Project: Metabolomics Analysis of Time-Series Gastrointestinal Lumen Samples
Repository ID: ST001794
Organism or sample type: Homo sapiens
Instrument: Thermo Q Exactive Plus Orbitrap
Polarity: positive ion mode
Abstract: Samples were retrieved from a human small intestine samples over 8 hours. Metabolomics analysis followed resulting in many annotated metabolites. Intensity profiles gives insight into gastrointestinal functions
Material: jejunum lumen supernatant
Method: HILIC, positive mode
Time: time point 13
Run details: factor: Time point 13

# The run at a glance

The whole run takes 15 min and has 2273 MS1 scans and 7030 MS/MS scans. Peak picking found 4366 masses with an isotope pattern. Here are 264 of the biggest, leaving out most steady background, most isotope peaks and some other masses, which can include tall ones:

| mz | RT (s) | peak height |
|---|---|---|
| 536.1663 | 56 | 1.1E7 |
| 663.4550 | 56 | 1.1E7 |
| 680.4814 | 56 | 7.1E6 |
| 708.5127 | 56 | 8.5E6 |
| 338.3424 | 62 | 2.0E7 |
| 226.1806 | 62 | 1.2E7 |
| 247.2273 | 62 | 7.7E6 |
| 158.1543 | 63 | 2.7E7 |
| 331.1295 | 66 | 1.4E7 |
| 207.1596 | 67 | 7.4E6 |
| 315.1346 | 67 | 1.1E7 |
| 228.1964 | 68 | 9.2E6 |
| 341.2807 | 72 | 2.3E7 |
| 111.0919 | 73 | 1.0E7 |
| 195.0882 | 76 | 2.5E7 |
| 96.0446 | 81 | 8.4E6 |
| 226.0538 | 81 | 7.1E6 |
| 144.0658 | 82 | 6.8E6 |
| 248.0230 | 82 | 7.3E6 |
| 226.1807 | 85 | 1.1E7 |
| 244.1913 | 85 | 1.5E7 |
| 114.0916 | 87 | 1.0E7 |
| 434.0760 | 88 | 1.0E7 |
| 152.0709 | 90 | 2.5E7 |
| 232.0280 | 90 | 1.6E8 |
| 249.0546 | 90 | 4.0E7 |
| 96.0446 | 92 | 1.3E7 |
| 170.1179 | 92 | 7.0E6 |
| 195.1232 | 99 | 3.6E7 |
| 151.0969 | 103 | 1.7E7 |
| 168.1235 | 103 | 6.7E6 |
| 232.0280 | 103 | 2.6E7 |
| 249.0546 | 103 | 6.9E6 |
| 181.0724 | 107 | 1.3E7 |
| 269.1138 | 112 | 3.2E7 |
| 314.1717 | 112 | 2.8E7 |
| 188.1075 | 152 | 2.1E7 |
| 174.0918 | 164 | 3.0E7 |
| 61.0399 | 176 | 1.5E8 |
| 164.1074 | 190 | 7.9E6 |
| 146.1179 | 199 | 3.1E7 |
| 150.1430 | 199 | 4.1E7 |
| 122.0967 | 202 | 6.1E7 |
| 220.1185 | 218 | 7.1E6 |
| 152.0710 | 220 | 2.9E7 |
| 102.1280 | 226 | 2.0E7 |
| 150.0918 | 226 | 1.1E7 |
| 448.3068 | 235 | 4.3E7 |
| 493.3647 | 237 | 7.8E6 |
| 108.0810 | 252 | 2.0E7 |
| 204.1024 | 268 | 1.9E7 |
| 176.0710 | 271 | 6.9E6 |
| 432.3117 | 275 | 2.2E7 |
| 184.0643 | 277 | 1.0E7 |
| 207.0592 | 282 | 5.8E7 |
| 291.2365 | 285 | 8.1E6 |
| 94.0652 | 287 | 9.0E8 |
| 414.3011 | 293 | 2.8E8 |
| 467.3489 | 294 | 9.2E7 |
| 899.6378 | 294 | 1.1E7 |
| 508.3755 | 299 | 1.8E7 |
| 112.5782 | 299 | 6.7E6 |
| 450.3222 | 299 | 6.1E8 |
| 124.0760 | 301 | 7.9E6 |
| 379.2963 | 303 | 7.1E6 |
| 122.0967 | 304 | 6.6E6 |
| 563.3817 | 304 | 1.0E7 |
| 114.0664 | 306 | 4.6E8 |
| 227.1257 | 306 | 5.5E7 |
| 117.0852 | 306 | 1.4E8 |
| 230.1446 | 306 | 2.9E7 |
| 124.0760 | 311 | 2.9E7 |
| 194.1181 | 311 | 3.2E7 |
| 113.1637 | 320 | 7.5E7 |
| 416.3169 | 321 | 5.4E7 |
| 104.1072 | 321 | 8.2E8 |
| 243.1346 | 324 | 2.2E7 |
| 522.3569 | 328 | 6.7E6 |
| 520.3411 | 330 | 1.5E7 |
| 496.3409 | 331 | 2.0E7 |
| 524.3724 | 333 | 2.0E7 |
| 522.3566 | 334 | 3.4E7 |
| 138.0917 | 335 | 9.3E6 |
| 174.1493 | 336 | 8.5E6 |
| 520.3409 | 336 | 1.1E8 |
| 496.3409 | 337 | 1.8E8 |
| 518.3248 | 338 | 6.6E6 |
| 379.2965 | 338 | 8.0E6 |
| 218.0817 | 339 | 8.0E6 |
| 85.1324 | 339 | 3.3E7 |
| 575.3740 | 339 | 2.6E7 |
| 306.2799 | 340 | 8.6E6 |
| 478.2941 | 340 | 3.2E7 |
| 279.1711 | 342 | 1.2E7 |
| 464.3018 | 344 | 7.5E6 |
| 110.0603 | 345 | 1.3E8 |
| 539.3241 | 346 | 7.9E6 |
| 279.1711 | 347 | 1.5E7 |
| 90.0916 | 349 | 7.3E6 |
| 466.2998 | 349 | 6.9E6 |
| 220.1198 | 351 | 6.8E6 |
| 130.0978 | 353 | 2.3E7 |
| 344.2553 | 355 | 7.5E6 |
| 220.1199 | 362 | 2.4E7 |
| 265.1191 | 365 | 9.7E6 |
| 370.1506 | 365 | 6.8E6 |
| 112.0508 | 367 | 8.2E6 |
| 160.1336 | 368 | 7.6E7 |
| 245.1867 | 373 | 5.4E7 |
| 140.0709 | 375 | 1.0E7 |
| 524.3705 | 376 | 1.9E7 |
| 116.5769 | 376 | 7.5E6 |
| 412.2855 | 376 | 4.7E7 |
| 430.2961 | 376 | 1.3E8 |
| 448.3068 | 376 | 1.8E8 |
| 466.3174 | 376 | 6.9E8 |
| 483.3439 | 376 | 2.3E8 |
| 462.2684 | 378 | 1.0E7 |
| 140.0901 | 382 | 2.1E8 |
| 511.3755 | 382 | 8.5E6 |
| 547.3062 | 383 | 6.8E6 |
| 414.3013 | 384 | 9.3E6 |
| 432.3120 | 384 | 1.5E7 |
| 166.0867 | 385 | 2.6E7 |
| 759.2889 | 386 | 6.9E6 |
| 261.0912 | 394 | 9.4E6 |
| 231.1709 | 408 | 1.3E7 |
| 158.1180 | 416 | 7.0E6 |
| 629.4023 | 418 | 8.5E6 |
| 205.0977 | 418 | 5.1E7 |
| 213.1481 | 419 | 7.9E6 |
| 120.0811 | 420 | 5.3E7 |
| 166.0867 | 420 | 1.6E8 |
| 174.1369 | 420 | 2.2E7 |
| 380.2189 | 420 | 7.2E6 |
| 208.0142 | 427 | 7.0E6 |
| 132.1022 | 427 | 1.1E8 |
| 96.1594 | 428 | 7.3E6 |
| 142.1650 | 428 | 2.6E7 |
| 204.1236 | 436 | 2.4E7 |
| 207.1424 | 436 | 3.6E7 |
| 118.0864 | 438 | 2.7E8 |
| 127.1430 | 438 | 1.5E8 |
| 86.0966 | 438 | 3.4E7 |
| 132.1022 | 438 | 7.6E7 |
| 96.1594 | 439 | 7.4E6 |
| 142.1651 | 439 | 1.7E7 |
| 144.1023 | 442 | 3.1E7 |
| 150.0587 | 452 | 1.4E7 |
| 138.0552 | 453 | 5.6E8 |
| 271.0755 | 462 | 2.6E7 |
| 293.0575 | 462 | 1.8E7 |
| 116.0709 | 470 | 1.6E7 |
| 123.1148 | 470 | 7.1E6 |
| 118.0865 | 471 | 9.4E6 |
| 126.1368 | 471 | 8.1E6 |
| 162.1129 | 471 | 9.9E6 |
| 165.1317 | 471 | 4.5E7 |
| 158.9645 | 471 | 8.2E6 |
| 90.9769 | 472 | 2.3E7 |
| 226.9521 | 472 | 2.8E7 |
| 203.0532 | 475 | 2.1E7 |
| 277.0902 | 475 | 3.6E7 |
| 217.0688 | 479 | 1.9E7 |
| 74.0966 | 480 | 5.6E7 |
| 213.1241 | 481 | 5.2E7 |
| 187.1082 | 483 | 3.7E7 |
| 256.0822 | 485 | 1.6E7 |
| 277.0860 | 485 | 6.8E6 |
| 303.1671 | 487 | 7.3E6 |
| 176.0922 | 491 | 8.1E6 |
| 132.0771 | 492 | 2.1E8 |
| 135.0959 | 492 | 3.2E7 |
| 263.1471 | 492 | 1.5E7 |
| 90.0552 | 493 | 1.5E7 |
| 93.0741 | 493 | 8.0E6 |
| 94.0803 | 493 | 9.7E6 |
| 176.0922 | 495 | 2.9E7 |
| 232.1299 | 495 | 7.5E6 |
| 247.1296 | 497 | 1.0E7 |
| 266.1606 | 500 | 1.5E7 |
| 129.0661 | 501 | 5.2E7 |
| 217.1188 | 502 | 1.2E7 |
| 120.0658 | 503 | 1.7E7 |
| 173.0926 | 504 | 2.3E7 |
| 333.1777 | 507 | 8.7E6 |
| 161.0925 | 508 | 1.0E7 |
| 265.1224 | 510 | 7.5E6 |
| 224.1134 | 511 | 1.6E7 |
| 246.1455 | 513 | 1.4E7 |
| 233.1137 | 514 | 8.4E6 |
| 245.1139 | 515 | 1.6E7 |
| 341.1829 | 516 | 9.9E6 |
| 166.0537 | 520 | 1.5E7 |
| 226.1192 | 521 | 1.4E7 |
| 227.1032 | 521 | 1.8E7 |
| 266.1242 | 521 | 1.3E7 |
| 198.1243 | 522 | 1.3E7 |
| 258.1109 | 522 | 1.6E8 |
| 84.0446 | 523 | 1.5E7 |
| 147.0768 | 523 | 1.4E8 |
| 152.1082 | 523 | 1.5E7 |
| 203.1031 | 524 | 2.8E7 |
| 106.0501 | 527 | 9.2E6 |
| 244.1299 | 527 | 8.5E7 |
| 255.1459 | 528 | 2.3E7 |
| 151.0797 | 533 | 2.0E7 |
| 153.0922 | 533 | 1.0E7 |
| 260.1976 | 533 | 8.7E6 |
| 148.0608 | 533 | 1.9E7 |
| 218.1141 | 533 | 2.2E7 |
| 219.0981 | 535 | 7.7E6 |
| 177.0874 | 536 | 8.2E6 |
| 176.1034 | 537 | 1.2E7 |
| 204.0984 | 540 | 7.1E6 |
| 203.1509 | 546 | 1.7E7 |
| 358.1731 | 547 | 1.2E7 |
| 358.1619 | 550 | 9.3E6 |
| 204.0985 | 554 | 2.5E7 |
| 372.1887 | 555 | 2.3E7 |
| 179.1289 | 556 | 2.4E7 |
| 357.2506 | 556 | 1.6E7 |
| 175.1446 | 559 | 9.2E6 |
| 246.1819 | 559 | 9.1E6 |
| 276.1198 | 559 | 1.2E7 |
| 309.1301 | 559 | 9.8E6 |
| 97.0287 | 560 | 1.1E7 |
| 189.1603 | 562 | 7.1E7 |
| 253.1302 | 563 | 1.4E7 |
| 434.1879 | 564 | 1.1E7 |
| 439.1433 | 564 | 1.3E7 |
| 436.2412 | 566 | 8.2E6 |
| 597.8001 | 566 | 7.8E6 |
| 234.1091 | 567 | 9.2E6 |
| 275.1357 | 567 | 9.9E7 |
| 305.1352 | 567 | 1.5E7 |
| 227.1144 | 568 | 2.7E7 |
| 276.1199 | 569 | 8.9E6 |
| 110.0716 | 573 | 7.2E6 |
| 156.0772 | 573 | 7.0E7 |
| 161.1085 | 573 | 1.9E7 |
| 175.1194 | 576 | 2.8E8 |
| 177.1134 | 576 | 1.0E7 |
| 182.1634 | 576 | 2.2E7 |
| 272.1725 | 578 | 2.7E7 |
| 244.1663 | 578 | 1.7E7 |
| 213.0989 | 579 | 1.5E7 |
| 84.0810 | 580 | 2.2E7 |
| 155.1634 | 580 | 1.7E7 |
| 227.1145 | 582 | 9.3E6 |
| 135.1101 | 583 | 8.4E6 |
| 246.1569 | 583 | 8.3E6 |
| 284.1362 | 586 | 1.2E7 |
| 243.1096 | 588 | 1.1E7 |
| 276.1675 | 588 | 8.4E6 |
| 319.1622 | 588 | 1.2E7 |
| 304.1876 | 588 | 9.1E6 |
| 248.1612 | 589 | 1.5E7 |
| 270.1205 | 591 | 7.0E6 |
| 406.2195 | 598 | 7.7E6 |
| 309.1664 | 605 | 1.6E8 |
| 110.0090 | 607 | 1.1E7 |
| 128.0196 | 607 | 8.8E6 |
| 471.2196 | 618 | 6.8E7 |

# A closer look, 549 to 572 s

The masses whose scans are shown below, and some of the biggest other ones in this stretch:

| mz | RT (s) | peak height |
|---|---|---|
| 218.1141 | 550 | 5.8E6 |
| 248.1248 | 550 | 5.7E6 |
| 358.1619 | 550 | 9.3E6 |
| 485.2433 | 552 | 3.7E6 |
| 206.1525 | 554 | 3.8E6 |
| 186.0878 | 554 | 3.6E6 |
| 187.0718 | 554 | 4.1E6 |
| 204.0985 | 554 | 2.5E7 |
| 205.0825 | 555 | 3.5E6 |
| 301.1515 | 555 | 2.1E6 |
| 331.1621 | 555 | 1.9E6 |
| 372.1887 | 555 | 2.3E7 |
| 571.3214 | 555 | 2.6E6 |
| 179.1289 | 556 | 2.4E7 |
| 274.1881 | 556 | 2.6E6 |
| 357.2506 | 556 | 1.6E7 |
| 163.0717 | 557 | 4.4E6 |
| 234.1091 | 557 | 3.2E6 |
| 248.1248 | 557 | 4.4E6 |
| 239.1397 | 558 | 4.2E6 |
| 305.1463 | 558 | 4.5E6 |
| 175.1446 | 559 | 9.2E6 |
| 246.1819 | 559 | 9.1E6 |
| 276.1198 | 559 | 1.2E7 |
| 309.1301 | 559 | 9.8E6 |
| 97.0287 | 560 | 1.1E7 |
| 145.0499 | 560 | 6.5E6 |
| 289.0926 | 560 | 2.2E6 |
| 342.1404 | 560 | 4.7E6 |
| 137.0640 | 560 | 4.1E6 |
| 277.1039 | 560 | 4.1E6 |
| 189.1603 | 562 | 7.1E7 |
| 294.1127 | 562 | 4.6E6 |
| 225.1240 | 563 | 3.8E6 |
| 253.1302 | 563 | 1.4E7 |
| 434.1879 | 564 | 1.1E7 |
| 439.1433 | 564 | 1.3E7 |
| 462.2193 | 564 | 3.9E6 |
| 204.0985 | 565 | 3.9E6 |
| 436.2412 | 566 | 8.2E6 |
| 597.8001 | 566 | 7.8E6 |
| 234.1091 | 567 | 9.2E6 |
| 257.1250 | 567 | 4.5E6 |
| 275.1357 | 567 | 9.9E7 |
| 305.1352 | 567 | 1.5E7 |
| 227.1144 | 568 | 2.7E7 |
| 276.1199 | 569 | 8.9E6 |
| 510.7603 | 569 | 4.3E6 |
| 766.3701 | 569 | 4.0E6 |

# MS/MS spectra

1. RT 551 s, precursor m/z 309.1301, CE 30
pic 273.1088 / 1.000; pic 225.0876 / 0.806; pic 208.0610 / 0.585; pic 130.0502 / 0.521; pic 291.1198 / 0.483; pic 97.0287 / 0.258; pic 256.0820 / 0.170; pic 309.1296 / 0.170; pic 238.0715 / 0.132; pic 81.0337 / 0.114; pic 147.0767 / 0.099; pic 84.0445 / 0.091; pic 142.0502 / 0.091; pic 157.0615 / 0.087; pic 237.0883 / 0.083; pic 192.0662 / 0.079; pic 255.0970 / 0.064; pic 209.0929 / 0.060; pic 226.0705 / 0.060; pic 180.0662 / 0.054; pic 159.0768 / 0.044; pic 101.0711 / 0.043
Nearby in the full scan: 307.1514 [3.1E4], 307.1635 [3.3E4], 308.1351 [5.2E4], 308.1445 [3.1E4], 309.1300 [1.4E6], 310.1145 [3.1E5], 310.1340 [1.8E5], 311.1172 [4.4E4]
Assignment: Ion C11H21N2O8+, likely [M+H]+ of C11H20N2O8; structure open. Estimated probability 1.00.
Possible structures for C11H20N2O8 [M+H]+ (probability):
- 0.45 NC(=O)CCC(NCC(=O)C(O)C(O)C(O)CO)C(=O)O
- 0.03 NC(=O)CCC(NC(C=O)C(O)C(O)C(O)CO)C(=O)O (in silico)
- 0.52 other
Peak assignments:
- m/z 81.0337 C5H5O+
- m/z 84.0445 C4H6NO+
- m/z 97.0287 C5H5O2+
- m/z 101.0711 C4H9N2O+
- m/z 130.0502 C5H8NO3+
- m/z 142.0502 C6H8NO3+
- m/z 147.0767 C5H11N2O3+
- m/z 157.0615 C6H9N2O3+
- m/z 159.0768 C6H11N2O3+
- m/z 180.0662 C9H10NO3+
- m/z 192.0662 C10H10NO3+
- m/z 208.0610 C10H10NO4+
- m/z 209.0929 C10H13N2O3+
- m/z 225.0876 C10H13N2O4+
- m/z 237.0883 C11H13N2O4+
- m/z 238.0715 C11H12NO5+
- m/z 256.0820 C11H14NO6+ loss of 2 H2O + NH3
- m/z 273.1088 C11H17N2O6+ loss of 2 H2O
- m/z 291.1198 C11H19N2O7+ loss of H2O
- m/z 309.1296 C11H21N2O8+ precursor

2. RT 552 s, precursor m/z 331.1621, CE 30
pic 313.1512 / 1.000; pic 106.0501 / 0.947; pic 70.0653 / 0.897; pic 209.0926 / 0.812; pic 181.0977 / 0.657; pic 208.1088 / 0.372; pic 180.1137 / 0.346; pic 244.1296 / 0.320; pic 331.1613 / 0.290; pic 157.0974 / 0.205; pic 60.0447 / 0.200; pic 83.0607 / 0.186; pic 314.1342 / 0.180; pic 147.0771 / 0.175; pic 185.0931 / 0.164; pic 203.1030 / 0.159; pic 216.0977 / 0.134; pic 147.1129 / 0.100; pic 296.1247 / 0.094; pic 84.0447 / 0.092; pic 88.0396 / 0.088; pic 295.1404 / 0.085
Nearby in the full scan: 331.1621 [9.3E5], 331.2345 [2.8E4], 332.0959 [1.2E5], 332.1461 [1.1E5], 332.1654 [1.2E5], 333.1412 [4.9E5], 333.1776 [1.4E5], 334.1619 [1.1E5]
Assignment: The ion is C13H23N4O6+. Estimated probability 1.00. Likely class: Polypeptides.
Peak assignments:
- m/z 60.0447 C2H6NO+
- m/z 70.0653 C4H8N+
- m/z 83.0607 C4H7N2+
- m/z 84.0447 C4H6NO+
- m/z 88.0396 C3H6NO2+
- m/z 106.0501 C3H8NO3+
- m/z 147.0771 C5H11N2O3+
- m/z 147.1129 C6H15N2O2+
- m/z 157.0974 C7H13N2O2+
- m/z 180.1137 C9H14N3O+
- m/z 181.0977 C9H13N2O2+
- m/z 185.0931 C8H13N2O3+
- m/z 203.1030 C8H15N2O4+
- m/z 208.1088 C10H14N3O2+
- m/z 209.0926 C10H13N2O3+
- m/z 216.0977 C8H14N3O4+
- m/z 244.1296 C10H18N3O4+ loss of C3H5NO2
- m/z 295.1404 C13H19N4O4+ loss of 2 H2O
- m/z 296.1247 C13H18N3O5+ loss of H2O + NH3
- m/z 313.1512 C13H21N4O5+ loss of H2O
- m/z 331.1613 C13H23N4O6+ precursor

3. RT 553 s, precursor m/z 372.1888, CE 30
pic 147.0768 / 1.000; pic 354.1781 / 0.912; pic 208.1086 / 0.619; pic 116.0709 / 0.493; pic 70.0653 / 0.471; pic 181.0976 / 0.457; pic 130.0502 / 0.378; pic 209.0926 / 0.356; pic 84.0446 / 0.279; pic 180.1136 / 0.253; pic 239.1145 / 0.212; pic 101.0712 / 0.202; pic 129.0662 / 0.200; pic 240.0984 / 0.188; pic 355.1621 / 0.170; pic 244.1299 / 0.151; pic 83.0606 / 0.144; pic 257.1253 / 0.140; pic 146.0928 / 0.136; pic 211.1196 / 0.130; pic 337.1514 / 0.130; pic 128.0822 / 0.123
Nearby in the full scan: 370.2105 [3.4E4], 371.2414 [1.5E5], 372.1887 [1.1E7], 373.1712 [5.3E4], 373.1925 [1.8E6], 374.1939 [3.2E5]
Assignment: Ion C15H26N5O6+, likely [M+H]+ of C15H25N5O6; structure open. Estimated probability 1.00.
Possible structures for C15H25N5O6 [M+H]+ (probability):
- 0.14 Gln-Gln-Pro, NC(=O)CCC(N)C(=O)NC(CCC(N)=O)C(=O)N1CCCC1C(=O)O
- 0.04 Gln-Pro-Gln, NC(=O)CCC(N)C(=O)N1CCCC1C(=O)NC(CCC(N)=O)C(=O)O
- 0.82 other
Peak assignments:
- m/z 70.0653 C4H8N+
- m/z 83.0606 C4H7N2+
- m/z 84.0446 C4H6NO+
- m/z 101.0712 C4H9N2O+
- m/z 116.0709 C5H10NO2+
- m/z 128.0822 C5H10N3O+
- m/z 129.0662 C5H9N2O2+
- m/z 130.0502 C5H8NO3+
- m/z 146.0928 C5H12N3O2+
- m/z 147.0768 C5H11N2O3+
- m/z 180.1136 C9H14N3O+
- m/z 181.0976 C9H13N2O2+
- m/z 208.1086 C10H14N3O2+
- m/z 209.0926 C10H13N2O3+
- m/z 211.1196 C9H15N4O2+
- m/z 239.1145 C10H15N4O3+
- m/z 240.0984 C10H14N3O4+
- m/z 244.1299 C10H18N3O4+
- m/z 257.1253 C10H17N4O4+
- m/z 337.1514 C15H21N4O5+ loss of H2O + NH3
- m/z 354.1781 C15H24N5O5+ loss of H2O
- m/z 355.1621 C15H23N4O6+ loss of NH3

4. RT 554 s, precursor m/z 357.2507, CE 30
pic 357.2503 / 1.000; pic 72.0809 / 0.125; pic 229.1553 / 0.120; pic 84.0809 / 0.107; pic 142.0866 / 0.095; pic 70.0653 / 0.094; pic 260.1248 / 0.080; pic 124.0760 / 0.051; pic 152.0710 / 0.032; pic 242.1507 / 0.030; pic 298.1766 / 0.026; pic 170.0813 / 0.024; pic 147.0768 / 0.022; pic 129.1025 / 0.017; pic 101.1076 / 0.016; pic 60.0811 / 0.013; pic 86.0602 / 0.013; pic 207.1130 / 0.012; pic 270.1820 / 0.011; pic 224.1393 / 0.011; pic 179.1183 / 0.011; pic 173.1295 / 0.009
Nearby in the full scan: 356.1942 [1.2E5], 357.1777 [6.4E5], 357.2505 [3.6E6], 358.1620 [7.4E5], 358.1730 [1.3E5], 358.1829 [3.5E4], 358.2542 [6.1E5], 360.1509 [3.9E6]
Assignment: Ion C17H33N4O4+, likely [M+H]+ of C17H32N4O4; structure open. This spectrum alone may not be enough to confirm it. Estimated probability 0.70.
Peak assignments:
- m/z 60.0811 C3H10N+
- m/z 70.0653 C4H8N+
- m/z 72.0809 C4H10N+
- m/z 84.0809 C5H10N+
- m/z 86.0602 C4H8NO+
- m/z 101.1076 C5H13N2+
- m/z 124.0760 C7H10NO+
- m/z 129.1025 C6H13N2O+
- m/z 142.0866 C7H12NO2+
- m/z 147.0768 C5H11N2O3+
- m/z 152.0710 C8H10NO2+
- m/z 170.0813 C8H12NO3+
- m/z 173.1295 C8H17N2O2+
- m/z 179.1183 C10H15N2O+
- m/z 224.1393 C11H18N3O2+
- m/z 229.1553 C11H21N2O3+
- m/z 242.1507 C11H20N3O3+
- m/z 270.1820 C13H24N3O3+ loss of C4H9NO
- m/z 298.1766 C14H24N3O4+ loss of C3H9N
- m/z 357.2503 C17H33N4O4+ precursor

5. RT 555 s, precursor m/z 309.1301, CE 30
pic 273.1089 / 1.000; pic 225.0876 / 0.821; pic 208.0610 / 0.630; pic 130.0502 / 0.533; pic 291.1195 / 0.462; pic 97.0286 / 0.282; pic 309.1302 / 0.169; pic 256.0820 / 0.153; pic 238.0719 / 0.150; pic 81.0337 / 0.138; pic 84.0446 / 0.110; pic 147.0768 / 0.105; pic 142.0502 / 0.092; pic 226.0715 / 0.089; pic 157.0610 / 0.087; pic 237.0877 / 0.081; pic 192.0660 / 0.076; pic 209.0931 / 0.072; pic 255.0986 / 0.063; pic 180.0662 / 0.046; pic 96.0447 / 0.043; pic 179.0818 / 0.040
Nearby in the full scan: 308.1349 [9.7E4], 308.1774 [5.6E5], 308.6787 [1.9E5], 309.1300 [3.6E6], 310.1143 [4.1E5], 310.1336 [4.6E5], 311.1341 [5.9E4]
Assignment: Ion C11H21N2O8+, likely [M+H]+ of C11H20N2O8; structure open. Estimated probability 1.00. Likely class: Carboxylic acids and derivatives.
Possible structures for C11H20N2O8 [M+H]+ (probability):
- 0.45 NC(=O)CCC(NCC(=O)C(O)C(O)C(O)CO)C(=O)O
- 0.03 NC(=O)CCC(NC(C=O)C(O)C(O)C(O)CO)C(=O)O (in silico)
- 0.52 other
Peak assignments:
- m/z 81.0337 C5H5O+
- m/z 84.0446 C4H6NO+
- m/z 96.0447 C5H6NO+
- m/z 97.0286 C5H5O2+
- m/z 130.0502 C5H8NO3+
- m/z 142.0502 C6H8NO3+
- m/z 147.0768 C5H11N2O3+
- m/z 157.0610 C6H9N2O3+
- m/z 180.0662 C9H10NO3+
- m/z 192.0660 C10H10NO3+
- m/z 208.0610 C10H10NO4+
- m/z 209.0931 C10H13N2O3+
- m/z 225.0876 C10H13N2O4+
- m/z 226.0715 C10H12NO5+
- m/z 237.0877 C11H13N2O4+
- m/z 238.0719 C11H12NO5+
- m/z 255.0986 C11H15N2O5+ loss of 3 H2O
- m/z 256.0820 C11H14NO6+ loss of 2 H2O + NH3
- m/z 273.1089 C11H17N2O6+ loss of 2 H2O
- m/z 291.1195 C11H19N2O7+ loss of H2O
- m/z 309.1302 C11H21N2O8+ precursor

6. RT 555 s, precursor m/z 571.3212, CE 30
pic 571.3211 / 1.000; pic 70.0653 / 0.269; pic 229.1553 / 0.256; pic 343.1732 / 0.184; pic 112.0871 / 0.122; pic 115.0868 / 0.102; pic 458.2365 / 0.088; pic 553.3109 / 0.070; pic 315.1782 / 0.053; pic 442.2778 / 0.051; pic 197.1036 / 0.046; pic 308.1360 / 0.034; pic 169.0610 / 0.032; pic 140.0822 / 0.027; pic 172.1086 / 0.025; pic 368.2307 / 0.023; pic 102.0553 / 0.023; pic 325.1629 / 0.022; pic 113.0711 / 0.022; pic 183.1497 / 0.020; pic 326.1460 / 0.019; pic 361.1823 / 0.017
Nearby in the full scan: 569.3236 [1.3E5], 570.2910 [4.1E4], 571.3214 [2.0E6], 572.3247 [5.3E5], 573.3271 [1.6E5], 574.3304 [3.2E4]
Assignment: Ion C24H43N8O8+, likely [M+H]+ of C24H42N8O8; structure open. Estimated probability 1.00. Likely class: Polypeptides.
Peak assignments:
- m/z 70.0653 C4H8N+
- m/z 102.0553 C4H8NO2+
- m/z 112.0871 C5H10N3+
- m/z 113.0711 C5H9N2O+
- m/z 115.0868 C5H11N2O+
- m/z 140.0822 C6H10N3O+
- m/z 169.0610 C7H9N2O3+
- m/z 172.1086 C7H14N3O2+
- m/z 183.1497 C10H19N2O+
- m/z 197.1036 C8H13N4O2+
- m/z 229.1553 C11H21N2O3+
- m/z 308.1360 C13H18N5O4+
- m/z 315.1782 C12H23N6O4+
- m/z 325.1629 C13H21N6O4+
- m/z 326.1460 C13H20N5O5+
- m/z 343.1732 C13H23N6O5+
- m/z 368.2307 C17H30N5O4+
- m/z 442.2778 C19H36N7O5+
- m/z 458.2365 C18H32N7O7+
- m/z 553.3109 C24H41N8O7+ loss of H2O
- m/z 571.3211 C24H43N8O8+ precursor

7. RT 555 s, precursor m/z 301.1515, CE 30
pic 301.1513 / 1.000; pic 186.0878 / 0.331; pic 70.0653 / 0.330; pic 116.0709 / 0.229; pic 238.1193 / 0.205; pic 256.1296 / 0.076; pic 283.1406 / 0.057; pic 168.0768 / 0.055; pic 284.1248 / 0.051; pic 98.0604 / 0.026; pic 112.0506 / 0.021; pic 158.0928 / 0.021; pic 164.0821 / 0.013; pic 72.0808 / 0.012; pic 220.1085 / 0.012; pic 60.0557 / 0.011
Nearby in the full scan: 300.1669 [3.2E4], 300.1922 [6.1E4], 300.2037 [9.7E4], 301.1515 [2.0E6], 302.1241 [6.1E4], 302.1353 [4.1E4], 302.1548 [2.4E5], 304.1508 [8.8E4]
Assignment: Ion C12H21N4O5+, likely [M+H]+ of C12H20N4O5; structure open. Estimated probability 0.85.
Possible structures for C12H20N4O5 [M+H]+ (probability):
- 0.11 NC(CCCN=C1NC(=O)C(CC=C(O)CO)N1)C(=O)O (in silico)
- 0.89 other
Peak assignments:
- m/z 70.0653 C4H8N+
- m/z 98.0604 C5H8NO+
- m/z 112.0506 C4H6N3O+
- m/z 116.0709 C5H10NO2+
- m/z 158.0928 C6H12N3O2+
- m/z 168.0768 C7H10N3O2+
- m/z 186.0878 C7H12N3O3+
- m/z 238.1193 C11H16N3O3+ loss of CH5NO2
- m/z 256.1296 C11H18N3O4+ loss of CH3NO
- m/z 283.1406 C12H19N4O4+ loss of H2O
- m/z 284.1248 C12H18N3O5+ loss of NH3
- m/z 301.1513 C12H21N4O5+ precursor

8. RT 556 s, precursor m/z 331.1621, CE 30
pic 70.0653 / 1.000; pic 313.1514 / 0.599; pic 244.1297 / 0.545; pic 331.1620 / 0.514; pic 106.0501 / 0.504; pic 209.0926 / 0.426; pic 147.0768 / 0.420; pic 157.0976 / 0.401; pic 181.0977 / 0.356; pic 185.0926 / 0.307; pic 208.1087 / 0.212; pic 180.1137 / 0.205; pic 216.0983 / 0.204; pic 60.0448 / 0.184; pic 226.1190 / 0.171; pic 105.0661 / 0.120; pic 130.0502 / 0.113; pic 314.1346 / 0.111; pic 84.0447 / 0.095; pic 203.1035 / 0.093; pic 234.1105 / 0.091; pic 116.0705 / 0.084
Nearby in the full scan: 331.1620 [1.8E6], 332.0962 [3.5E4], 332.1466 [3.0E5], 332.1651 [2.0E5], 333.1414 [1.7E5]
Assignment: [M+H]+ of C13H22N4O6; a weak lead is Gln-Pro-Ser, NC(=O)CCC(N)C(=O)N1CCCC1C(=O)NC(CO)C(=O)O or something close to it. Estimated probability 0.51. Likely class: Polypeptides.
Possible structures for C13H22N4O6 [M+H]+ (probability):
- 0.36 Gln-Pro-Ser, NC(=O)CCC(N)C(=O)N1CCCC1C(=O)NC(CO)C(=O)O
- 0.64 other
Peak assignments:
- m/z 60.0448 C2H6NO+
- m/z 70.0653 C4H8N+
- m/z 84.0447 C4H6NO+
- m/z 105.0661 C3H9N2O2+
- m/z 106.0501 C3H8NO3+
- m/z 116.0705 C5H10NO2+
- m/z 130.0502 C5H8NO3+
- m/z 147.0768 C5H11N2O3+
- m/z 157.0976 C7H13N2O2+
- m/z 180.1137 C9H14N3O+
- m/z 181.0977 C9H13N2O2+
- m/z 185.0926 C8H13N2O3+
- m/z 203.1035 C8H15N2O4+
- m/z 208.1087 C10H14N3O2+
- m/z 209.0926 C10H13N2O3+
- m/z 216.0983 C8H14N3O4+
- m/z 226.1190 C10H16N3O3+
- m/z 244.1297 C10H18N3O4+ loss of C3H5NO2
- m/z 313.1514 C13H21N4O5+ loss of H2O
- m/z 314.1346 C13H20N3O6+ loss of NH3
- m/z 331.1620 C13H23N4O6+ precursor

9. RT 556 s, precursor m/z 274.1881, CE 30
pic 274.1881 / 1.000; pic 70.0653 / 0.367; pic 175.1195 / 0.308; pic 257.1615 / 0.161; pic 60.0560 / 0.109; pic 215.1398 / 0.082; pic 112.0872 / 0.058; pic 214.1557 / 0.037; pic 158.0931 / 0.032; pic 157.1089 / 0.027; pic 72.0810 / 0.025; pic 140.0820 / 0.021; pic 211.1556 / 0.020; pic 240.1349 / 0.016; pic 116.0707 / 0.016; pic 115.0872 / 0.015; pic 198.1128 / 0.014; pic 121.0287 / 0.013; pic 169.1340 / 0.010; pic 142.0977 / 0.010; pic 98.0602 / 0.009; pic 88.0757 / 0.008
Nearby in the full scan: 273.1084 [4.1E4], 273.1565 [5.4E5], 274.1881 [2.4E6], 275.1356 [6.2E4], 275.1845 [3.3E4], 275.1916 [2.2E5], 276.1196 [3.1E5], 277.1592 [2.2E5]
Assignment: Ion C11H24N5O3+, likely [M+H]+ of C11H23N5O3; structure open. Estimated probability 0.98.
Possible structures for C11H23N5O3 [M+H]+ (probability):
- 0.20 Arg-Val, CC(C)C(NC(=O)C(N)CCCNC(=N)N)C(=O)O
- 0.80 other
Peak assignments:
- m/z 70.0653 C4H8N+
- m/z 72.0810 C4H10N+
- m/z 112.0872 C5H10N3+
- m/z 115.0872 C5H11N2O+
- m/z 116.0707 C5H10NO2+
- m/z 140.0820 C6H10N3O+
- m/z 157.1089 C6H13N4O+
- m/z 158.0931 C6H12N3O2+
- m/z 175.1195 C6H15N4O2+ loss of C5H9NO
- m/z 211.1556 C10H19N4O+ loss of CH5NO2
- m/z 214.1557 C10H20N3O2+ loss of CH4N2O
- m/z 215.1398 C10H19N2O3+ loss of CH5N3
- m/z 257.1615 C11H21N4O3+ loss of NH3
- m/z 274.1881 C11H24N5O3+ precursor

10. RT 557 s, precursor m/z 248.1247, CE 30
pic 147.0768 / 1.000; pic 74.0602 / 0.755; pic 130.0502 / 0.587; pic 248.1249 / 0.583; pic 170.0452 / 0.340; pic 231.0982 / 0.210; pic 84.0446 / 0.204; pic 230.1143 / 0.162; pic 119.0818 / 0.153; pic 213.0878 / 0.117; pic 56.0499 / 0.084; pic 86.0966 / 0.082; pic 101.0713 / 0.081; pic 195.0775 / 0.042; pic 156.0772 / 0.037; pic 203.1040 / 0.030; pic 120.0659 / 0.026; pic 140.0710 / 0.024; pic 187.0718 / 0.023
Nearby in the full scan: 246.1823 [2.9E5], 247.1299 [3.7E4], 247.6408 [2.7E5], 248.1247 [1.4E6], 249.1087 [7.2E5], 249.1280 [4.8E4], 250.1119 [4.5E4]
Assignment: [M+H]+ of C9H17N3O5; a weak lead is H-thr-gln-oh, CC(O)C(N)C(=O)NC(CCC(N)=O)C(=O)O or something close to it. Estimated probability 0.56.
Peak assignments:
- m/z 56.0499 C3H6N+
- m/z 74.0602 C3H8NO+
- m/z 84.0446 C4H6NO+
- m/z 86.0966 C5H12N+
- m/z 101.0713 C4H9N2O+
- m/z 119.0818 C4H11N2O2+
- m/z 130.0502 C5H8NO3+
- m/z 147.0768 C5H11N2O3+
- m/z 170.0452 C7H8NO4+
- m/z 195.0775 C9H11N2O3+ loss of 2 H2O + NH3
- m/z 213.0878 C9H13N2O4+ loss of H2O + NH3
- m/z 230.1143 C9H16N3O4+ loss of H2O
- m/z 231.0982 C9H15N2O5+ loss of NH3
- m/z 248.1249 C9H18N3O5+ precursor

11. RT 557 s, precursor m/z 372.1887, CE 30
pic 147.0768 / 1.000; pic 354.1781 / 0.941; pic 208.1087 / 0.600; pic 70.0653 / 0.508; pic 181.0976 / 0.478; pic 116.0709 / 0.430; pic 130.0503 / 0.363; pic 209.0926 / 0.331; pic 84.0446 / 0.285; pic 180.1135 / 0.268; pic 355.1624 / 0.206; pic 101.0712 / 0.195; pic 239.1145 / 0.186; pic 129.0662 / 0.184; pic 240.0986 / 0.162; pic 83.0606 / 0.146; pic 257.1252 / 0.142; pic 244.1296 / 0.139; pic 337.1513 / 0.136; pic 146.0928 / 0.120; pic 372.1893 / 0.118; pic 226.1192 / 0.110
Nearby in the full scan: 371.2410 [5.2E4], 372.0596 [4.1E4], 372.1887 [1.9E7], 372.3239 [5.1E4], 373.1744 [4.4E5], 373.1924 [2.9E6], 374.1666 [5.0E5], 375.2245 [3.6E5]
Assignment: Ion C15H26N5O6+, likely [M+H]+ of C15H25N5O6; structure open. Estimated probability 1.00.
Possible structures for C15H25N5O6 [M+H]+ (probability):
- 0.14 Gln-Gln-Pro, NC(=O)CCC(N)C(=O)NC(CCC(N)=O)C(=O)N1CCCC1C(=O)O
- 0.04 Gln-Pro-Gln, NC(=O)CCC(N)C(=O)N1CCCC1C(=O)NC(CCC(N)=O)C(=O)O
- 0.82 other
Peak assignments:
- m/z 70.0653 C4H8N+
- m/z 83.0606 C4H7N2+
- m/z 84.0446 C4H6NO+
- m/z 101.0712 C4H9N2O+
- m/z 116.0709 C5H10NO2+
- m/z 129.0662 C5H9N2O2+
- m/z 130.0503 C5H8NO3+
- m/z 146.0928 C5H12N3O2+
- m/z 147.0768 C5H11N2O3+
- m/z 180.1135 C9H14N3O+
- m/z 181.0976 C9H13N2O2+
- m/z 208.1087 C10H14N3O2+
- m/z 209.0926 C10H13N2O3+
- m/z 226.1192 C10H16N3O3+
- m/z 239.1145 C10H15N4O3+
- m/z 240.0986 C10H14N3O4+
- m/z 244.1296 C10H18N3O4+
- m/z 257.1252 C10H17N4O4+
- m/z 337.1513 C15H21N4O5+ loss of H2O + NH3
- m/z 354.1781 C15H24N5O5+ loss of H2O
- m/z 355.1624 C15H23N4O6+ loss of NH3
- m/z 372.1893 C15H26N5O6+ precursor

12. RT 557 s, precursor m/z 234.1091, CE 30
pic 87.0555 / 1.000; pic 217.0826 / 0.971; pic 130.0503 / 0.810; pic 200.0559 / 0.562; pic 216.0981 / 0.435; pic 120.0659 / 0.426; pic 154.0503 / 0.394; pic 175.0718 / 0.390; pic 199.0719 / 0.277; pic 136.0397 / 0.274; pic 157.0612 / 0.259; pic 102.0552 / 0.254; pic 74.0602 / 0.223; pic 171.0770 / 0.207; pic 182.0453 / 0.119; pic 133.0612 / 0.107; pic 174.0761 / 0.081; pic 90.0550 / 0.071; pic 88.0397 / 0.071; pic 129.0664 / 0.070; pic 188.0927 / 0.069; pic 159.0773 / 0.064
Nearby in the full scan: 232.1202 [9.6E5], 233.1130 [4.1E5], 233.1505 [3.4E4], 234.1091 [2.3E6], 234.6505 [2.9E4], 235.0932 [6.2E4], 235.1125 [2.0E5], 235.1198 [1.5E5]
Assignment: [M+H]+ of C8H15N3O5; a weak lead is Asn-Thr, CC(O)C(NC(=O)C(N)CC(N)=O)C(=O)O or something close to it. Estimated probability 0.55. Likely class: Carboxylic acids and derivatives.
Peak assignments:
- m/z 74.0602 C3H8NO+
- m/z 87.0555 C3H7N2O+
- m/z 88.0397 C3H6NO2+
- m/z 90.0550 C3H8NO2+
- m/z 102.0552 C4H8NO2+
- m/z 120.0659 C4H10NO3+
- m/z 129.0664 C5H9N2O2+
- m/z 130.0503 C5H8NO3+
- m/z 133.0612 C4H9N2O3+
- m/z 136.0397 C7H6NO2+
- m/z 154.0503 C7H8NO3+
- m/z 157.0612 C6H9N2O3+ loss of C2H7NO2
- m/z 159.0773 C6H11N2O3+ loss of C2H5NO2
- m/z 171.0770 C7H11N2O3+ loss of CH5NO2
- m/z 174.0761 C7H12NO4+ loss of CH4N2O
- m/z 175.0718 C6H11N2O4+ loss of C2H5NO
- m/z 199.0719 C8H11N2O4+ loss of H2O + NH3
- m/z 216.0981 C8H14N3O4+ loss of H2O
- m/z 217.0826 C8H13N2O5+ loss of NH3

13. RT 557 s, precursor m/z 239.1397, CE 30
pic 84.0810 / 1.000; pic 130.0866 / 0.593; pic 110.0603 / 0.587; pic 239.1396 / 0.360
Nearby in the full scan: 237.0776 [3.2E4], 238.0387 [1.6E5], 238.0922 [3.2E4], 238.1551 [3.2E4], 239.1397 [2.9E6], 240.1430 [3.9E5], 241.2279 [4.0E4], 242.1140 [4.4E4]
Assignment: Ion C12H19N2O3+, likely [M+H]+ of C12H18N2O3; structure open. Estimated probability 0.95.
Possible structures for C12H18N2O3 [M+H]+ (probability):
- 0.16 2-amino-6-(2-methyl-4-oxopyridin-1-yl)hexanoic acid, Cc1cc(=O)ccn1CCCCC(N)C(=O)O
- 0.03 NC(CCCCNc1ccc(O)cc1)C(=O)O (in silico)
- 0.81 other
Peak assignments:
- m/z 84.0810 C5H10N+
- m/z 110.0603 C6H8NO+
- m/z 130.0866 C6H12NO2+
- m/z 239.1396 C12H19N2O3+ precursor

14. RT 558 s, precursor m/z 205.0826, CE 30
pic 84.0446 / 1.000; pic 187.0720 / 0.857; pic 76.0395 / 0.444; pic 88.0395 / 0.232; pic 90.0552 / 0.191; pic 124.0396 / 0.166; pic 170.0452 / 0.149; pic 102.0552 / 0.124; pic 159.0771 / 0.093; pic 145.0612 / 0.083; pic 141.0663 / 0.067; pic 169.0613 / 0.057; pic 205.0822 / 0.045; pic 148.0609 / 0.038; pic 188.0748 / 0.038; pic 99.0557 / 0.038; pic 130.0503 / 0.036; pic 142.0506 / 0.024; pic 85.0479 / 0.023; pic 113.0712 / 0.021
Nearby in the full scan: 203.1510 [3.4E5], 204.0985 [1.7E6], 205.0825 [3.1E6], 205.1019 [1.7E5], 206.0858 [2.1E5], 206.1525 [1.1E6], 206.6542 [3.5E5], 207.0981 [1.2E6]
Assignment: [M+H]+ of C7H12N2O5; a weak lead is NC(CCC(=O)O)C(=O)NCC(=O)O or something close to it. Estimated probability 0.54.
Peak assignments:
- m/z 76.0395 C2H6NO2+
- m/z 84.0446 C4H6NO+
- m/z 88.0395 C3H6NO2+
- m/z 90.0552 C3H8NO2+
- m/z 102.0552 C4H8NO2+
- m/z 124.0396 C6H6NO2+
- m/z 141.0663 C6H9N2O2+ loss of CH2O2 + H2O
- m/z 145.0612 C5H9N2O3+ loss of C2H4O2
- m/z 159.0771 C6H11N2O3+ loss of CH2O2
- m/z 169.0613 C7H9N2O3+ loss of 2 H2O
- m/z 170.0452 C7H8NO4+ loss of H2O + NH3
- m/z 187.0720 C7H11N2O4+ loss of H2O
- m/z 205.0822 C7H13N2O5+ precursor

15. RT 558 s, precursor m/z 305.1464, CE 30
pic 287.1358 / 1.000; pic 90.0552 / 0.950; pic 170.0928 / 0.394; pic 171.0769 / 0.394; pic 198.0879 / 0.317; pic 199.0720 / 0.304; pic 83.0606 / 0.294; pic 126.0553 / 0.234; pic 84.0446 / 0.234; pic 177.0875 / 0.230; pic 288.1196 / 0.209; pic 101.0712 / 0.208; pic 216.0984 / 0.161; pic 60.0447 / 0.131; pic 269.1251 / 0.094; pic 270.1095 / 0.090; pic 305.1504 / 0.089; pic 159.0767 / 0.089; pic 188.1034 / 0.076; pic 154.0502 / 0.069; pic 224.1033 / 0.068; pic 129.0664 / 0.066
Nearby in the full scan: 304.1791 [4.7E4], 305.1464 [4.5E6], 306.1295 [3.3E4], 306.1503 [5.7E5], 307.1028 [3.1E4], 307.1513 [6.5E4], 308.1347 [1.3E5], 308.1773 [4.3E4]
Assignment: Ion C11H21N4O6+, likely [M+H]+ of C11H20N4O6; structure open. Estimated probability 1.00.
Possible structures for C11H20N4O6 [M+H]+ (probability):
- 0.44 Gln-Ser-Ala, CC(NC(=O)C(CO)NC(=O)C(N)CCC(N)=O)C(=O)O
- 0.56 other
Peak assignments:
- m/z 60.0447 C2H6NO+
- m/z 83.0606 C4H7N2+
- m/z 84.0446 C4H6NO+
- m/z 90.0552 C3H8NO2+
- m/z 101.0712 C4H9N2O+
- m/z 126.0553 C6H8NO2+
- m/z 129.0664 C5H9N2O2+
- m/z 154.0502 C7H8NO3+
- m/z 159.0767 C6H11N2O3+
- m/z 170.0928 C7H12N3O2+
- m/z 171.0769 C7H11N2O3+
- m/z 177.0875 C6H13N2O4+
- m/z 188.1034 C7H14N3O3+
- m/z 198.0879 C8H12N3O3+
- m/z 199.0720 C8H11N2O4+
- m/z 216.0984 C8H14N3O4+ loss of C3H7NO2
- m/z 224.1033 C10H14N3O3+
- m/z 269.1251 C11H17N4O4+ loss of 2 H2O
- m/z 270.1095 C11H16N3O5+ loss of H2O + NH3
- m/z 287.1358 C11H19N4O5+ loss of H2O
- m/z 288.1196 C11H18N3O6+ loss of NH3

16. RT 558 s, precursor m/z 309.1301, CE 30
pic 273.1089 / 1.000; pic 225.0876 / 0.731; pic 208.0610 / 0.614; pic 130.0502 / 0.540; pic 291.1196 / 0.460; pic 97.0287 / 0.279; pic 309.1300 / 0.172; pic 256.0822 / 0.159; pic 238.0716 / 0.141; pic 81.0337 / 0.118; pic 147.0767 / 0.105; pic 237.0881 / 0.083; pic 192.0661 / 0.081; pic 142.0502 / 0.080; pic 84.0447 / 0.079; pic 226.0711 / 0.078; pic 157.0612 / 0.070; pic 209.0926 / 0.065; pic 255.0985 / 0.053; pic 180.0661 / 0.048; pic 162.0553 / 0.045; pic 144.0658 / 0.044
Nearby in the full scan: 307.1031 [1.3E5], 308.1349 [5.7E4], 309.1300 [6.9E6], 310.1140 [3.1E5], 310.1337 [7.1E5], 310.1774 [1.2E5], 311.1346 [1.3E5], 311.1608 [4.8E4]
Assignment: Ion C11H21N2O8+, likely [M+H]+ of C11H20N2O8; structure open. Estimated probability 1.00. Likely class: Carboxylic acids and derivatives.
Possible structures for C11H20N2O8 [M+H]+ (probability):
- 0.45 NC(=O)CCC(NCC(=O)C(O)C(O)C(O)CO)C(=O)O
- 0.03 NC(=O)CCC(NC(C=O)C(O)C(O)C(O)CO)C(=O)O (in silico)
- 0.52 other
Peak assignments:
- m/z 81.0337 C5H5O+
- m/z 84.0447 C4H6NO+
- m/z 97.0287 C5H5O2+
- m/z 130.0502 C5H8NO3+
- m/z 142.0502 C6H8NO3+
- m/z 144.0658 C6H10NO3+
- m/z 147.0767 C5H11N2O3+
- m/z 157.0612 C6H9N2O3+
- m/z 162.0553 C9H8NO2+
- m/z 180.0661 C9H10NO3+
- m/z 192.0661 C10H10NO3+
- m/z 208.0610 C10H10NO4+
- m/z 209.0926 C10H13N2O3+
- m/z 225.0876 C10H13N2O4+
- m/z 226.0711 C10H12NO5+
- m/z 237.0881 C11H13N2O4+
- m/z 238.0716 C11H12NO5+
- m/z 255.0985 C11H15N2O5+ loss of 3 H2O
- m/z 256.0822 C11H14NO6+ loss of 2 H2O + NH3
- m/z 273.1089 C11H17N2O6+ loss of 2 H2O
- m/z 291.1196 C11H19N2O7+ loss of H2O
- m/z 309.1300 C11H21N2O8+ precursor

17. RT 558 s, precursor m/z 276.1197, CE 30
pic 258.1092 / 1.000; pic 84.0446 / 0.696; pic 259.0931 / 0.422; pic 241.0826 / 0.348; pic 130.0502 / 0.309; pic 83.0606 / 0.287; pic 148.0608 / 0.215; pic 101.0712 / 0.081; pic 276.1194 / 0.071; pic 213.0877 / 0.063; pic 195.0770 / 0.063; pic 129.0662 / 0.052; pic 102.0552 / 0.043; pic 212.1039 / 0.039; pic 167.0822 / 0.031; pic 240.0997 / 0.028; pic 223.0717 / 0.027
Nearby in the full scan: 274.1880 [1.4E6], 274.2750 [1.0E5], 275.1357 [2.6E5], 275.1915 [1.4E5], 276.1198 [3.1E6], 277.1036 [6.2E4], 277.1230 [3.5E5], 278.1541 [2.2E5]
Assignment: [M+H]+ of C10H17N3O6; a weak lead is Gln-Glu, NC(=O)CCC(N)C(=O)NC(CCC(=O)O)C(=O)O or something close to it. Estimated probability 0.54.
Peak assignments:
- m/z 83.0606 C4H7N2+
- m/z 84.0446 C4H6NO+
- m/z 101.0712 C4H9N2O+
- m/z 102.0552 C4H8NO2+
- m/z 129.0662 C5H9N2O2+
- m/z 130.0502 C5H8NO3+
- m/z 148.0608 C5H10NO4+
- m/z 195.0770 C9H11N2O3+
- m/z 213.0877 C9H13N2O4+ loss of CH5NO2
- m/z 241.0826 C10H13N2O5+ loss of H2O + NH3
- m/z 258.1092 C10H16N3O5+ loss of H2O
- m/z 259.0931 C10H15N2O6+ loss of NH3
- m/z 276.1194 C10H18N3O6+ precursor

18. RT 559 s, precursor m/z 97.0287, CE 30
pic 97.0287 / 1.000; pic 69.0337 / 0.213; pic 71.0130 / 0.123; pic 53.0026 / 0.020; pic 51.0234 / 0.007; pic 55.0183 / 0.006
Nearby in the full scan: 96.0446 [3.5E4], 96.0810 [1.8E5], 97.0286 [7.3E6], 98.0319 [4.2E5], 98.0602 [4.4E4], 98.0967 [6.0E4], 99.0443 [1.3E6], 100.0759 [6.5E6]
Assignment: Appears at about the same time as scan 1, which has this ion among its fragments, so it may be a piece broken off in the ion source. Without that clue: The ion is C5H5O2+. Estimated probability 1.00.
Peak assignments:
- m/z 53.0026 C3HO+ loss of C2H4O
- m/z 69.0337 C4H5O+ loss of CO
- m/z 71.0130 C3H3O2+ loss of C2H2
- m/z 97.0287 C5H5O2+ precursor

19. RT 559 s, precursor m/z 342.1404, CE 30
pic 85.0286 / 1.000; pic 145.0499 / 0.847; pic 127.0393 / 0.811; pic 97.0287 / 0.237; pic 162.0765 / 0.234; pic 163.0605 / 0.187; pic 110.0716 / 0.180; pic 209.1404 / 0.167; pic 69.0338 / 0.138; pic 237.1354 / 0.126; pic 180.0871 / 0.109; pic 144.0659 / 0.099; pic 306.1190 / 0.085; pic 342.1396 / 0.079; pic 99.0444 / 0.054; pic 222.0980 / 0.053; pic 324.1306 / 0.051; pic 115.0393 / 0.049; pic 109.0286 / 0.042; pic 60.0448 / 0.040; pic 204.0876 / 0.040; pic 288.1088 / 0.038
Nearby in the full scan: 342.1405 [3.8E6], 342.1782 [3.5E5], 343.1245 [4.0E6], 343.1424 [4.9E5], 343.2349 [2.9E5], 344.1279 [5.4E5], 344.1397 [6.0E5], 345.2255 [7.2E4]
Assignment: The ion is C12H24NO10+. Estimated probability 1.00.
Peak assignments:
- m/z 69.0338 C4H5O+
- m/z 85.0286 C4H5O2+
- m/z 97.0287 C5H5O2+
- m/z 99.0444 C5H7O2+
- m/z 109.0286 C6H5O2+
- m/z 115.0393 C5H7O3+
- m/z 127.0393 C6H7O3+
- m/z 145.0499 C6H9O4+
- m/z 162.0765 C6H12NO4+
- m/z 163.0605 C6H11O5+
- m/z 180.0871 C6H14NO5+
- m/z 222.0980 C8H16NO6+
- m/z 306.1190 C12H20NO8+ loss of 2 H2O
- m/z 324.1306 C12H22NO9+ loss of H2O
- m/z 342.1396 C12H24NO10+ precursor

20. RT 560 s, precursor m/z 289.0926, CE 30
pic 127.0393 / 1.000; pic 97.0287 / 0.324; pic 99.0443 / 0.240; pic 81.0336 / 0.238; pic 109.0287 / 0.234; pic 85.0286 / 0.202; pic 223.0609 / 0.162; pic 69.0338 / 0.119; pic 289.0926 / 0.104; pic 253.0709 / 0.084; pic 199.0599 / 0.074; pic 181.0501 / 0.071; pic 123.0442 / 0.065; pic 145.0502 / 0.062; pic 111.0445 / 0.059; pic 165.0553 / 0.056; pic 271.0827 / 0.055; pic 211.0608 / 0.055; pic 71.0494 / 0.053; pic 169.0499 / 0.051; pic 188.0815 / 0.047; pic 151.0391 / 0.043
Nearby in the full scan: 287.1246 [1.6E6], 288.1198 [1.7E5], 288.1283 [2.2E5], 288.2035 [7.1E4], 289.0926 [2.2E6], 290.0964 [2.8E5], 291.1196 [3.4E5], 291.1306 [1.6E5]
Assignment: The ion is C12H17O8+. Estimated probability 1.00.
Peak assignments:
- m/z 69.0338 C4H5O+
- m/z 71.0494 C4H7O+
- m/z 81.0336 C5H5O+
- m/z 85.0286 C4H5O2+
- m/z 97.0287 C5H5O2+
- m/z 99.0443 C5H7O2+
- m/z 109.0287 C6H5O2+
- m/z 111.0445 C6H7O2+
- m/z 123.0442 C7H7O2+
- m/z 127.0393 C6H7O3+
- m/z 145.0502 C6H9O4+
- m/z 151.0391 C8H7O3+
- m/z 165.0553 C9H9O3+
- m/z 169.0499 C8H9O4+
- m/z 181.0501 C9H9O4+
- m/z 199.0599 C9H11O5+ loss of C3H6O3
- m/z 211.0608 C10H11O5+ loss of C2H6O3
- m/z 223.0609 C11H11O5+
- m/z 253.0709 C12H13O6+ loss of 2 H2O
- m/z 271.0827 C12H15O7+ loss of H2O
- m/z 289.0926 C12H17O8+ precursor

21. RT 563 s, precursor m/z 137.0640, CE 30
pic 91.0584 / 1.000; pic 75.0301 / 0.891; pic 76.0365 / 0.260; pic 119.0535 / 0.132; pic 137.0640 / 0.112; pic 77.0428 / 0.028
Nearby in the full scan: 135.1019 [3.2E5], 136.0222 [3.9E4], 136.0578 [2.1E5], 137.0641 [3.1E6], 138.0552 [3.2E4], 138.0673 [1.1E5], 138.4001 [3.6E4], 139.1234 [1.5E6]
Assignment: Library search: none. No confident formula. Mass differences fit H2O to 119.0535, CH2O2 to 91.0584.

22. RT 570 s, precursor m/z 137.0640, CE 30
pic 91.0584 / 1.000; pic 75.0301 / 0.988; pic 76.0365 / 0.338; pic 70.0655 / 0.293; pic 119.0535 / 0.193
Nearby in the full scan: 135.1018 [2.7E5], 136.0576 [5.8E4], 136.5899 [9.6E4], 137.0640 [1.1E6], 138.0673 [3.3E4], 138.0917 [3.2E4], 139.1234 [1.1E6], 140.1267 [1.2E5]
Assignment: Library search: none. No confident formula. Mass differences fit H2O to 119.0535, CH2O2 to 91.0584.

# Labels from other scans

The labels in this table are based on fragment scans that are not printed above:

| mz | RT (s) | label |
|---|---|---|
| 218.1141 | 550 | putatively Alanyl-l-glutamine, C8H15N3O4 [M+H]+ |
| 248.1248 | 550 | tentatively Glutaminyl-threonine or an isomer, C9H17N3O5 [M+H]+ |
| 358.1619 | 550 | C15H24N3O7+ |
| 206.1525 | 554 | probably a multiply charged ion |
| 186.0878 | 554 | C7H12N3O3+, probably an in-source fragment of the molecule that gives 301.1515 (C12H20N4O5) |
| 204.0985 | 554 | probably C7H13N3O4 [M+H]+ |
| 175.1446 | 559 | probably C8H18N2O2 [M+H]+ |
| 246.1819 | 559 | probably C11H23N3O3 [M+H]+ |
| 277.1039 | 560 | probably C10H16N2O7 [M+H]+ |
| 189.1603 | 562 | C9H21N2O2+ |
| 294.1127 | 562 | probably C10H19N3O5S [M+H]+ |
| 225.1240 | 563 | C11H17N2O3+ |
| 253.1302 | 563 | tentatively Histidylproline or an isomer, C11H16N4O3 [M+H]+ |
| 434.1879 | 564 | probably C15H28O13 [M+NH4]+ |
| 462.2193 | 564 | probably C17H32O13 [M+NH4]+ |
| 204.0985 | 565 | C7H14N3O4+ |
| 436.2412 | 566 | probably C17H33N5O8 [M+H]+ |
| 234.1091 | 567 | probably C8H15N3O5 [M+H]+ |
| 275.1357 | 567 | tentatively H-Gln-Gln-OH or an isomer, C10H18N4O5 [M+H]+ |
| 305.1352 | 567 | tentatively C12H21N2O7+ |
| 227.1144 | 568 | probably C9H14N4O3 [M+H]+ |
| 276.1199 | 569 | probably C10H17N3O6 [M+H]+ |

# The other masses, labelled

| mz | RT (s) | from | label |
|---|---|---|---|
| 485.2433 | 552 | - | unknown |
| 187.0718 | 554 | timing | probably [M+H-H2O]+ of the molecule that gives 205.0825 (tentatively NC(CCC(=O)O)C(=O)NCC(=O)O or an isomer) |
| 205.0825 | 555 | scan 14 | tentatively NC(CCC(=O)O)C(=O)NCC(=O)O or an isomer, C7H12N2O5 [M+H]+ |
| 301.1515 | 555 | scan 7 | probably C12H20N4O5 [M+H]+ |
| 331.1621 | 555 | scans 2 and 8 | tentatively Gln-Pro-Ser or an isomer, C13H22N4O6 [M+H]+ |
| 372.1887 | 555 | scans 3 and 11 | probably C15H25N5O6 [M+H]+ |
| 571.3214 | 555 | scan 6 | probably C24H42N8O8 [M+H]+ |
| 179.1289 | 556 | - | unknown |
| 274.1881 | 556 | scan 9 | probably C11H23N5O3 [M+H]+ |
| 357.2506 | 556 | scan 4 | probably C17H32N4O4 [M+H]+ |
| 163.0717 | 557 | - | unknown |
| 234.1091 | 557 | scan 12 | tentatively Asn-Thr or an isomer, C8H15N3O5 [M+H]+ |
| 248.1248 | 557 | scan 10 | tentatively H-thr-gln-oh or an isomer, C9H17N3O5 [M+H]+ |
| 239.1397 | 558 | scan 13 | probably C12H18N2O3 [M+H]+ |
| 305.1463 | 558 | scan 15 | probably C11H20N4O6 [M+H]+ |
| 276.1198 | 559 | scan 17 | tentatively Gln-Glu or an isomer, C10H17N3O6 [M+H]+ |
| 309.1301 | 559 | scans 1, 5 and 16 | probably C11H20N2O8 [M+H]+ |
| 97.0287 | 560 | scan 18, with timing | C5H5O2+, probably an in-source fragment of the molecule that gives 309.1301 (C11H20N2O8) |
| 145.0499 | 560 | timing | probably an in-source fragment of the molecule that gives 342.1404 (C12H24NO10+) |
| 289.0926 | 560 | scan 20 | C12H17O8+ |
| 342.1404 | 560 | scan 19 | C12H24NO10+ |
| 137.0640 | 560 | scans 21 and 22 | unknown |
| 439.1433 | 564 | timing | probably [M+Na]+ of the molecule that gives 434.1879 (C15H28O13) |
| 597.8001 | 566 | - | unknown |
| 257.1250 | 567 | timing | probably [M+H-H2O]+ of the molecule that gives 275.1357 (tentatively H-Gln-Gln-OH or an isomer) |
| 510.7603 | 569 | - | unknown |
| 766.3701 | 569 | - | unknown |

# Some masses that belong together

- At 555 s, 2 masses probably come from one molecule, tentatively NC(CCC(=O)O)C(=O)NCC(=O)O or an isomer (C7H12N2O5): 205.0825 [M+H]+ and 187.0718 [M+H-H2O]+.
- At 555 s, 2 masses probably come from one molecule, C12H20N4O5: 301.1515 [M+H]+ and 186.0878 fragment.
- At 559 s, 2 masses probably come from one molecule, C11H20N2O8: 309.1301 [M+H]+ and 97.0287 fragment.
- At 564 s, 2 masses probably come from one molecule, C15H28O13: 434.1879 [M+NH4]+ and 439.1433 [M+Na]+.
- At 567 s, 2 masses probably come from one molecule, tentatively H-Gln-Gln-OH or an isomer (C10H18N4O5): 275.1357 [M+H]+ and 257.1250 [M+H-H2O]+.